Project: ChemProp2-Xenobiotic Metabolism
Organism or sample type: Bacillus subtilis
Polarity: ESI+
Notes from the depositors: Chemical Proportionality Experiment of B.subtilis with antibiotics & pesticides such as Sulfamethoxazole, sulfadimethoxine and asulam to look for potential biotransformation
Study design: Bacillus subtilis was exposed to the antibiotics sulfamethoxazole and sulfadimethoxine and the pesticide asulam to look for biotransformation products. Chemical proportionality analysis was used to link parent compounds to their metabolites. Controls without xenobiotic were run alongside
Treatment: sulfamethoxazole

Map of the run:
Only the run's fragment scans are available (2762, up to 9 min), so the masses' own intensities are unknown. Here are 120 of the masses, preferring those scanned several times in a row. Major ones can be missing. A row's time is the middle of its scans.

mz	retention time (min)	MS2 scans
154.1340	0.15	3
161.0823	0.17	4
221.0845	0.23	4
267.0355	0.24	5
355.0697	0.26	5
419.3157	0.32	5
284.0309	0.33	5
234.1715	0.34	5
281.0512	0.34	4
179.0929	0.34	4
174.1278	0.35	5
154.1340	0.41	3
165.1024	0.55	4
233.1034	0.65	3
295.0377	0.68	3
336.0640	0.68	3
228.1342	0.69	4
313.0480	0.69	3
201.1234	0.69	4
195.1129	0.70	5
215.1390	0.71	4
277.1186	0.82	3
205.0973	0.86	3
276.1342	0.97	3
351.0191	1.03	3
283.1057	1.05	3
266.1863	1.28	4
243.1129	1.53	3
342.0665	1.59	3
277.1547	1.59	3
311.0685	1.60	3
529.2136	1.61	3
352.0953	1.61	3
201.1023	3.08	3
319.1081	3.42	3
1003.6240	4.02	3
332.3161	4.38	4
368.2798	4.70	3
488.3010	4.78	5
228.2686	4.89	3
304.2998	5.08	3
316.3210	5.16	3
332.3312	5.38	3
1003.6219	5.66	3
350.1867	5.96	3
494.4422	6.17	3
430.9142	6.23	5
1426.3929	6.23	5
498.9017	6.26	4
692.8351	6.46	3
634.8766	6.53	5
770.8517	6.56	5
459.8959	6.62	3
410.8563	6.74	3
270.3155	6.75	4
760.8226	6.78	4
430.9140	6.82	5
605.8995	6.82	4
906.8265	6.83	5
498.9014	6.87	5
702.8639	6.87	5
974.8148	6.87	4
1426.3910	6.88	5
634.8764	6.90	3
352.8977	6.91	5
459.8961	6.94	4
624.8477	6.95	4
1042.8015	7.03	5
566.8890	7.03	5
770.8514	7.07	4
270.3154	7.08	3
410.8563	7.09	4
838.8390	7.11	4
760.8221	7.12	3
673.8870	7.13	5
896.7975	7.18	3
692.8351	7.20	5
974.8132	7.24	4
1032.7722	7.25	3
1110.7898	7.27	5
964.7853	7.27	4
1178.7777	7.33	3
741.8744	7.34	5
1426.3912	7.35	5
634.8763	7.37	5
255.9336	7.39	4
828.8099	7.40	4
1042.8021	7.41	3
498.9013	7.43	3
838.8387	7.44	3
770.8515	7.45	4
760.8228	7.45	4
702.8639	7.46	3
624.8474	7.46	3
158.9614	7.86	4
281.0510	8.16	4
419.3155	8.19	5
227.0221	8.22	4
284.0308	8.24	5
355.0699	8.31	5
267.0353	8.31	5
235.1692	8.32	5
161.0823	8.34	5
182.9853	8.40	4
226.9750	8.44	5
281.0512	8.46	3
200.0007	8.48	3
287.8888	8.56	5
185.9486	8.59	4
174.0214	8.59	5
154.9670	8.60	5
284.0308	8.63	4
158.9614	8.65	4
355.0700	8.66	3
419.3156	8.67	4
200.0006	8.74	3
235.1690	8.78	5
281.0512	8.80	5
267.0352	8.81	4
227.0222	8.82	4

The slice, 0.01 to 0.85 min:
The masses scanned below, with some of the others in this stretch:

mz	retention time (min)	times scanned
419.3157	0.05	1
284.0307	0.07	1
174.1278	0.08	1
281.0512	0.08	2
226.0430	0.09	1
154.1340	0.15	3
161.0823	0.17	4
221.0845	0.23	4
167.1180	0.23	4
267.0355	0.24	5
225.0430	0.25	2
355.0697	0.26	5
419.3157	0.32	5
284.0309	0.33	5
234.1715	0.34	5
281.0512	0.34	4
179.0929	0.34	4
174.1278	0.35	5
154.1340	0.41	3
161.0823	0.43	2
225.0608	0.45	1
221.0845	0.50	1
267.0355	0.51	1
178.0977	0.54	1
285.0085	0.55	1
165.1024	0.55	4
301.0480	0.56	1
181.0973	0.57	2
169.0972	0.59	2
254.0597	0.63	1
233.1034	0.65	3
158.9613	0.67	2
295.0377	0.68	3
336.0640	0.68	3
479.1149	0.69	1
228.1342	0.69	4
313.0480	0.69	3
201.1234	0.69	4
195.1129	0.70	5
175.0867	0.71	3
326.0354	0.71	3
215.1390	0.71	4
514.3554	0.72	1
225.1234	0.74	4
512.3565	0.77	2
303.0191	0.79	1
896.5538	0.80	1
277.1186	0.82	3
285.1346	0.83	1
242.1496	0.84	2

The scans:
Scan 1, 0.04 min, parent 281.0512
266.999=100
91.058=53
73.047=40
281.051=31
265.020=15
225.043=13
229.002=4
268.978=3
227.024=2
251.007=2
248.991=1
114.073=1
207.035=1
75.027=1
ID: Reads as siloxane background ion.

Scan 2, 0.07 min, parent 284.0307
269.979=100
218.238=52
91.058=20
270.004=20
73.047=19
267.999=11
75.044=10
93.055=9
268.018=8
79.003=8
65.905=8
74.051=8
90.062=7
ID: Reads as inorganic or metal-containing ion. A better scan would help confirm this.

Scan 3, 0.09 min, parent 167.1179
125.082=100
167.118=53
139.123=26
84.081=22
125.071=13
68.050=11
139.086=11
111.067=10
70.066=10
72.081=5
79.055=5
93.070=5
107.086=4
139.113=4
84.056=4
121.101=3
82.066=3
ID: Ion formula C9H15N2O+; adduct and structure open.

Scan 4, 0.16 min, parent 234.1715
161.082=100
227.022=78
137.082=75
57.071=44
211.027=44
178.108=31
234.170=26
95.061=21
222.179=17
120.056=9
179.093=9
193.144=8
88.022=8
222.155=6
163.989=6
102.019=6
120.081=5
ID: Likely formula C12H19N5 ([M+H]+, ion C12H20N5+).
Peak assignments: 57.071 C4H9+; 95.061 C5H7N2+; 120.056 C6H6N3+; 120.081 C8H10N+; 137.082 C6H9N4+ (loss of C6H11N); 161.082 C8H9N4+ (loss of C4H11N); 178.108 C8H12N5+ (loss of C4H8); 193.144 C10H17N4+ (loss of C2H3N); 234.170 C12H20N5+ (precursor)

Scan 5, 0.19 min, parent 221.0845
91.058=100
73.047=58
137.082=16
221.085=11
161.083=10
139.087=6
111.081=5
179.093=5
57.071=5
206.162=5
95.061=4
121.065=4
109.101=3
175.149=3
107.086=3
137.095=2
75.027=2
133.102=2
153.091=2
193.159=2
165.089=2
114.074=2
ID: Reads as metal adduct ion.

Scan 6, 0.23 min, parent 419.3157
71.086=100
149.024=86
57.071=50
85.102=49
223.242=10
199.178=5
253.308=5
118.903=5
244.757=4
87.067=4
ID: Likely formula C26H42O4 ([M+H]+, ion C26H43O4+). Class: Benzene and substituted derivatives.
Peak assignments: 57.071 C4H9+; 71.086 C5H11+; 85.102 C6H13+; 149.024 C8H5O3+; 223.242 C16H31+

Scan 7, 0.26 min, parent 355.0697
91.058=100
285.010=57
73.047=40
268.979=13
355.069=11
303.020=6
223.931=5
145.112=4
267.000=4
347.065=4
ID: Reads as siloxane background ion.

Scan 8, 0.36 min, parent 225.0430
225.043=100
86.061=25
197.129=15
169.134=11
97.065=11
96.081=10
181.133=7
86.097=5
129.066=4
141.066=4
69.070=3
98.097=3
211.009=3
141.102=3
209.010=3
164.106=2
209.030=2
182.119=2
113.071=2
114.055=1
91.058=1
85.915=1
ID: Low-mass fragments fit 113.071 C5H9N2O+, 97.065 C6H9O+, 86.061 C4H8NO+, 69.070 C5H9+. No confident formula. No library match.

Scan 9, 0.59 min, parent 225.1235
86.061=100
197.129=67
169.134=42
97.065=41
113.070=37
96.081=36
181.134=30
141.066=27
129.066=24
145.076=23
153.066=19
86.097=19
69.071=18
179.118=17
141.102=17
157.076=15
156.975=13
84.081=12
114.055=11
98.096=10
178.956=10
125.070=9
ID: Ion formula C11H17N2O3+; adduct and structure open.
Peak assignments: 69.071 C5H9+; 84.081 C5H10N+; 86.061 C4H8NO+; 86.097 C5H12N+; 96.081 C6H10N+; 97.065 C6H9O+; 98.096 C6H12N+; 113.070 C5H9N2O+; 114.055 C5H8NO2+; 129.066 C5H9N2O2+ (loss of C6H8O); 141.066 C6H9N2O2+ (loss of C5H8O); 141.102 C7H13N2O+ (loss of C4H4O2); 145.076 C9H9N2+; 153.066 C7H9N2O2+ (loss of C4H8O); 157.076 C10H9N2+; 169.134 C9H17N2O+ (loss of C2O2); 179.118 C10H15N2O+ (loss of CH2O2); 181.134 C10H17N2O+ (loss of CO2); 197.129 C10H17N2O2+ (loss of CO)

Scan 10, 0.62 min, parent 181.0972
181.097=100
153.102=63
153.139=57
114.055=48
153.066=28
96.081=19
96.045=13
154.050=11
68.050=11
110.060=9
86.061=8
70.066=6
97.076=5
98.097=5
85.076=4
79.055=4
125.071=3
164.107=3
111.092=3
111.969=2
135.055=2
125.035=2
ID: Ion formula C9H13N2O2+; adduct and structure open.
Peak assignments: 68.050 C4H6N+; 70.066 C4H8N+; 79.055 C6H7+; 85.076 C4H9N2+ (loss of C5H4O2); 86.061 C4H8NO+ (loss of C5H5NO); 96.045 C5H6NO+ (loss of C4H7NO); 96.081 C6H10N+ (loss of C3H3NO2); 97.076 C5H9N2+ (loss of C4H4O2); 98.097 C6H12N+ (loss of C3HNO2); 110.060 C6H8NO+ (loss of C3H5NO); 111.092 C6H11N2+ (loss of C3H2O2); 114.055 C5H8NO2+ (loss of C4H5N); 125.071 C6H9N2O+ (loss of C3H4O); 153.066 C7H9N2O2+ (loss of C2H4); 153.102 C8H13N2O+ (loss of CO); 181.097 C9H13N2O2+ (precursor)

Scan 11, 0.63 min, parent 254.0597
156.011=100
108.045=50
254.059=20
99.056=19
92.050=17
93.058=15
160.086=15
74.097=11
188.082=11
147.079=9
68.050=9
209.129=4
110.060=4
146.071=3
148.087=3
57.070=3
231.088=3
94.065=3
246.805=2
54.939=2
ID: Likely formula C10H11N3O3S ([M+H]+, ion C10H12N3O3S+). Class: Benzene and substituted derivatives.
Peak assignments: 68.050 C4H6N+; 92.050 C6H6N+; 93.058 C6H7N+•; 99.056 C4H7N2O+; 108.045 C6H6NO+; 110.060 C6H8NO+; 156.011 C6H6NO2S+ (loss of C4H6N2O); 160.086 C9H10N3+ (loss of CH2O3S); 188.082 C10H10N3O+ (loss of H2O2S); 254.059 C10H12N3O3S+ (precursor)

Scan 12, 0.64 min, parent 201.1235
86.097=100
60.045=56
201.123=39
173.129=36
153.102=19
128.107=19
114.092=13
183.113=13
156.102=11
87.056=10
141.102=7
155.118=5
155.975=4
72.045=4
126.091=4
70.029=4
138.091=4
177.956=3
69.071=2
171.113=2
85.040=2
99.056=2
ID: Likely formula C9H16N2O3 ([M+H]+, ion C9H17N2O3+). Class: Carboxylic acids and derivatives.
Peak assignments: 60.045 C2H6NO+; 70.029 C3H4NO+; 72.045 C3H6NO+; 86.097 C5H12N+; 87.056 C3H7N2O+; 114.092 C6H12NO+ (loss of C3H5NO2); 126.091 C7H12NO+ (loss of C2H5NO2); 128.107 C7H14NO+ (loss of C2H3NO2); 141.102 C7H13N2O+ (loss of C2H4O2); 153.102 C8H13N2O+ (loss of CH4O2); 155.118 C8H15N2O+ (loss of CH2O2); 156.102 C8H14NO2+ (loss of CH3NO); 173.129 C8H17N2O2+ (loss of CO); 183.113 C9H15N2O2+ (loss of H2O); 201.123 C9H17N2O3+ (precursor)

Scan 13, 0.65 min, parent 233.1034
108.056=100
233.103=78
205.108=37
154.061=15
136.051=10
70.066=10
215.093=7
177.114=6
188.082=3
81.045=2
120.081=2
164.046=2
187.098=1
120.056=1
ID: Likely formula C11H12N4O2 ([M+H]+, ion C11H13N4O2+). Class: Carboxylic acids and derivatives.
Peak assignments: 70.066 C4H8N+; 108.056 C5H6N3+; 136.051 C6H6N3O+ (loss of C5H7NO); 154.061 C6H8N3O2+ (loss of C5H5N); 205.108 C10H13N4O+ (loss of CO); 215.093 C11H11N4O+ (loss of H2O); 233.103 C11H13N4O2+ (precursor)
Ranked candidates for C11H12N4O2 [M+H]+: O=C1C(=Cc2cnc[nH]2)N=C(O)C2CCCN12 (in silico), p=0.21; other, p=0.79

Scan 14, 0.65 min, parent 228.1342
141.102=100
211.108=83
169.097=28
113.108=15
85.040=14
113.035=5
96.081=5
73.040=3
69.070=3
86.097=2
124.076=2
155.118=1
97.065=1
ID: Likely formula C10H17N3O3 ([M+H]+, ion C10H18N3O3+). Class: Carboxylic acids and derivatives.
Peak assignments: 85.040 C3H5N2O+; 96.081 C6H10N+; 113.035 C4H5N2O2+; 113.108 C6H13N2+; 141.102 C7H13N2O+ (loss of C3H5NO2); 169.097 C8H13N2O2+ (loss of C2H5NO); 211.108 C10H15N2O3+ (loss of NH3)
Ranked candidates for C10H17N3O3 [M+H]+: Cordycedipeptide A, CCC(C)C1NC(=O)C(CC(N)=O)NC1=O, p=0.39; CC(C)CC1NC(=O)C(CC(N)=O)NC1=O, p=0.20; other, p=0.41

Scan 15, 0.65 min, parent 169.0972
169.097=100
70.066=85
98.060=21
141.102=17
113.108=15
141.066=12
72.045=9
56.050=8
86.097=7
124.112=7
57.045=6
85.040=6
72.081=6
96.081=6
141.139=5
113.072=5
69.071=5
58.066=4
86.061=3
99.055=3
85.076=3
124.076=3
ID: Ion formula C8H13N2O2+; adduct and structure open. May be an in-source fragment.
Peak assignments: 56.050 C3H6N+; 57.045 C2H5N2+; 58.066 C3H8N+; 69.071 C5H9+; 70.066 C4H8N+ (loss of C4H5NO2); 72.045 C3H6NO+ (loss of C5H7NO); 72.081 C4H10N+ (loss of C4H3NO2); 85.040 C3H5N2O+ (loss of C5H8O); 86.061 C4H8NO+ (loss of C4H5NO); 86.097 C5H12N+ (loss of C3HNO2); 96.081 C6H10N+ (loss of C2H3NO2); 98.060 C5H8NO+ (loss of C3H5NO); 113.072 C5H9N2O+ (loss of C3H4O); 113.108 C6H13N2+ (loss of C2O2); 141.066 C6H9N2O2+ (loss of C2H4); 141.102 C7H13N2O+ (loss of CO); 169.097 C8H13N2O2+ (precursor)

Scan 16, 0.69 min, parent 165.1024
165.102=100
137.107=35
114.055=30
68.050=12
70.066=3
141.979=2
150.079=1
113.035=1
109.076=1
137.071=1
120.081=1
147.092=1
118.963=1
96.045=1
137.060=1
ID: Ion formula C9H13N2O+; adduct and structure open.
Peak assignments: 68.050 C4H6N+ (loss of C5H7NO); 70.066 C4H8N+ (loss of C5H5NO); 137.107 C8H13N2+ (loss of CO); 165.102 C9H13N2O+ (precursor)

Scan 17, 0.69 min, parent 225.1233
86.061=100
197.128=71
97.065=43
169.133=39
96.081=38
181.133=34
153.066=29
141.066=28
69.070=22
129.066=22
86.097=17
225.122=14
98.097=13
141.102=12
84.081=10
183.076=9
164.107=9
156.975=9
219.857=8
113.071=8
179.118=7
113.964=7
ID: Ion formula C11H17N2O3+; adduct and structure open.
Peak assignments: 69.070 C5H9+; 84.081 C5H10N+; 86.061 C4H8NO+; 86.097 C5H12N+; 96.081 C6H10N+; 97.065 C6H9O+; 98.097 C6H12N+; 113.071 C5H9N2O+; 129.066 C5H9N2O2+ (loss of C6H8O); 141.066 C6H9N2O2+ (loss of C5H8O); 141.102 C7H13N2O+ (loss of C4H4O2); 153.066 C7H9N2O2+ (loss of C4H8O); 164.107 C10H14NO+ (loss of CH3NO2); 169.133 C9H17N2O+ (loss of C2O2); 179.118 C10H15N2O+ (loss of CH2O2); 181.133 C10H17N2O+ (loss of CO2); 183.076 C8H11N2O3+ (loss of C3H6); 197.128 C10H17N2O2+ (loss of CO); 225.122 C11H17N2O3+ (precursor)

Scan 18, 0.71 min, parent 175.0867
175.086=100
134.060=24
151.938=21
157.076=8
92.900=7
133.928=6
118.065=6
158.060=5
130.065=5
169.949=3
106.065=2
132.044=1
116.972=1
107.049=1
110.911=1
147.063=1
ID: Ion formula C10H11N2O+; adduct and structure open.
Peak assignments: 106.065 C7H8N+ (loss of C3H3NO); 107.049 C7H7O+ (loss of C3H4N2); 118.065 C8H8N+ (loss of C2H3NO); 130.065 C9H8N+ (loss of CH3NO); 132.044 C8H6NO+ (loss of C2H5N); 134.060 C8H8NO+ (loss of C2H3N); 157.076 C10H9N2+ (loss of H2O); 158.060 C10H8NO+ (loss of NH3); 175.086 C10H11N2O+ (precursor)

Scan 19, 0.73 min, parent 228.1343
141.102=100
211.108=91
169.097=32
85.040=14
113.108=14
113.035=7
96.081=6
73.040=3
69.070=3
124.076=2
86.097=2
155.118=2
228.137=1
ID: Likely formula C10H17N3O3 ([M+H]+, ion C10H18N3O3+). Class: Carboxylic acids and derivatives.
Peak assignments: 85.040 C3H5N2O+; 96.081 C6H10N+; 113.035 C4H5N2O2+; 113.108 C6H13N2+; 141.102 C7H13N2O+ (loss of C3H5NO2); 169.097 C8H13N2O2+ (loss of C2H5NO); 211.108 C10H15N2O3+ (loss of NH3); 228.137 C10H18N3O3+ (precursor)
Ranked candidates for C10H17N3O3 [M+H]+: Cordycedipeptide A, CCC(C)C1NC(=O)C(CC(N)=O)NC1=O, p=0.39; CC(C)CC1NC(=O)C(CC(N)=O)NC1=O, p=0.20; other, p=0.41

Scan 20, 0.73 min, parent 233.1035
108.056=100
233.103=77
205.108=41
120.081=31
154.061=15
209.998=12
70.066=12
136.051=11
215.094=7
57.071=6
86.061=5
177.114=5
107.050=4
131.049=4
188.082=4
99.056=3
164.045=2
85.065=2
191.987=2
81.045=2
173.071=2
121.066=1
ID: Likely formula C11H12N4O2 ([M+H]+, ion C11H13N4O2+). Class: Carboxylic acids and derivatives.
Peak assignments: 57.071 C4H9+; 70.066 C4H8N+; 86.061 C4H8NO+; 107.050 C7H7O+; 108.056 C5H6N3+; 120.081 C8H10N+; 136.051 C6H6N3O+ (loss of C5H7NO); 154.061 C6H8N3O2+ (loss of C5H5N); 205.108 C10H13N4O+ (loss of CO); 215.094 C11H11N4O+ (loss of H2O); 233.103 C11H13N4O2+ (precursor)
Ranked candidates for C11H12N4O2 [M+H]+: O=C1C(=Cc2cnc[nH]2)N=C(O)C2CCCN12 (in silico), p=0.21; other, p=0.79

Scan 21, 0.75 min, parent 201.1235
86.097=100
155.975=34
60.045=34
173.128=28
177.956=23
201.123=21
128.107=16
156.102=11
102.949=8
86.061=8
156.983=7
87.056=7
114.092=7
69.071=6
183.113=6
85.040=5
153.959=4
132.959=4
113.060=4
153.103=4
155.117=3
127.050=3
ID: Ion formula C9H17N2O3+; adduct and structure open.
Peak assignments: 60.045 C2H6NO+; 69.071 C5H9+; 85.040 C3H5N2O+; 86.061 C4H8NO+; 86.097 C5H12N+; 87.056 C3H7N2O+; 114.092 C6H12NO+ (loss of C3H5NO2); 128.107 C7H14NO+ (loss of C2H3NO2); 156.102 C8H14NO2+ (loss of CH3NO); 173.128 C8H17N2O2+ (loss of CO); 183.113 C9H15N2O2+ (loss of H2O); 201.123 C9H17N2O3+ (precursor)
Ranked candidates for C9H16N2O3 [M+H]+: Cyclo-(Ile-Ser), CCC(C)C1NC(=O)C(CO)NC1=O, p=0.16; CC(C)CC1N=C(O)C(CO)N=C1O, p=0.13; other, p=0.71

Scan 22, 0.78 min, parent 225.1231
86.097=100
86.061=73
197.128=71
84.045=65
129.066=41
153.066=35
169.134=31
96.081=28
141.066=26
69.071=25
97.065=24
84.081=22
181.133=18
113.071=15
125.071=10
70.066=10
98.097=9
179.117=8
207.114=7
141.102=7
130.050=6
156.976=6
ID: Ion formula C11H17N2O3+; adduct and structure open.
Peak assignments: 69.071 C5H9+; 70.066 C4H8N+; 84.045 C4H6NO+; 84.081 C5H10N+; 86.061 C4H8NO+; 86.097 C5H12N+; 96.081 C6H10N+; 97.065 C6H9O+; 98.097 C6H12N+; 113.071 C5H9N2O+; 125.071 C6H9N2O+; 129.066 C5H9N2O2+ (loss of C6H8O); 130.050 C5H8NO3+ (loss of C6H9N); 141.066 C6H9N2O2+ (loss of C5H8O); 141.102 C7H13N2O+ (loss of C4H4O2); 153.066 C7H9N2O2+ (loss of C4H8O); 169.134 C9H17N2O+ (loss of C2O2); 179.117 C10H15N2O+ (loss of CH2O2); 181.133 C10H17N2O+ (loss of CO2); 197.128 C10H17N2O2+ (loss of CO); 207.114 C11H15N2O2+ (loss of H2O)

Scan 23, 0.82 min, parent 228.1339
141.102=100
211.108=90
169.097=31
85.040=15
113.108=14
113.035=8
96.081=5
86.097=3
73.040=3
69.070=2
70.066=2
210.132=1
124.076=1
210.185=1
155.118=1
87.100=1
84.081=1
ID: Likely formula C10H17N3O3 ([M+H]+, ion C10H18N3O3+). Class: Carboxylic acids and derivatives.
Peak assignments: 85.040 C3H5N2O+; 96.081 C6H10N+; 113.035 C4H5N2O2+; 113.108 C6H13N2+; 141.102 C7H13N2O+ (loss of C3H5NO2); 169.097 C8H13N2O2+ (loss of C2H5NO); 211.108 C10H15N2O3+ (loss of NH3)
Ranked candidates for C10H17N3O3 [M+H]+: Cordycedipeptide A, CCC(C)C1NC(=O)C(CC(N)=O)NC1=O, p=0.39; CC(C)CC1NC(=O)C(CC(N)=O)NC1=O, p=0.20; other, p=0.41

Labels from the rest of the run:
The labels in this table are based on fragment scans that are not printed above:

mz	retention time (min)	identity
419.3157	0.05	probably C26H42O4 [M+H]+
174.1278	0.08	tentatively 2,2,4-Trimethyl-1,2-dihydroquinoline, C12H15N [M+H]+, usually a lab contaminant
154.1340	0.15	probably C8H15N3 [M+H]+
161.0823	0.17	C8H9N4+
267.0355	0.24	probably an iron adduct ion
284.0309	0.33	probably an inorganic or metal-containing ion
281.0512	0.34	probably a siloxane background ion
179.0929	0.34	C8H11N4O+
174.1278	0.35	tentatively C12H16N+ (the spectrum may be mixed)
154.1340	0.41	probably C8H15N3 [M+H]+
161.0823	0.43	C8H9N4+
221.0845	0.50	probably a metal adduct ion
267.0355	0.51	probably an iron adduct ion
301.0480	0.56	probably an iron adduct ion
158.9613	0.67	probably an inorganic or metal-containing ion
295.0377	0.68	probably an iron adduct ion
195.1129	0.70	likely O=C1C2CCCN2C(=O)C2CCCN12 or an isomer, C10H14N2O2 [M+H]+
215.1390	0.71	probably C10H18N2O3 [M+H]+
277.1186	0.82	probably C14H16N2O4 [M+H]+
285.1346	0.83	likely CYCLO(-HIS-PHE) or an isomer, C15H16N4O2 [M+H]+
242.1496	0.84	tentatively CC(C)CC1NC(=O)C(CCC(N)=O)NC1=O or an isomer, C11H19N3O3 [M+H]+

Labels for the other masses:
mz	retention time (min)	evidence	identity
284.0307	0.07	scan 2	probably an inorganic or metal-containing ion
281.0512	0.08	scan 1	probably a siloxane background ion
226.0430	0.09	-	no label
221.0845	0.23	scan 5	probably a metal adduct ion
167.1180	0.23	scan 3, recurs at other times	probably C9H15N2O+ (perhaps background, or a peak's tail)
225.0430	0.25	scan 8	no label
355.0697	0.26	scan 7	probably a siloxane background ion
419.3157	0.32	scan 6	probably C26H42O4 [M+H]+
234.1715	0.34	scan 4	probably C12H19N5 [M+H]+
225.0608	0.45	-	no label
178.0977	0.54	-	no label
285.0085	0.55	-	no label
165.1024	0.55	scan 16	C9H13N2O+
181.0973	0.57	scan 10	C9H13N2O2+
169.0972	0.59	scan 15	C8H13N2O2+
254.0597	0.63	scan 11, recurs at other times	probably C10H11N3O3S [M+H]+ (perhaps background, or a peak's tail)
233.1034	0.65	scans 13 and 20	probably C11H12N4O2 [M+H]+
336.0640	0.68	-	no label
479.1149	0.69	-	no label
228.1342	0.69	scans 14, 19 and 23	probably C10H17N3O3 [M+H]+
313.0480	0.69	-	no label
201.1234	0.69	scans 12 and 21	probably C9H16N2O3 [M+H]+
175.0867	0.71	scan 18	C10H11N2O+
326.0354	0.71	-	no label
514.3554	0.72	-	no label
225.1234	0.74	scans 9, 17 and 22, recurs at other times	C11H17N2O3+ (perhaps background, or a peak's tail)
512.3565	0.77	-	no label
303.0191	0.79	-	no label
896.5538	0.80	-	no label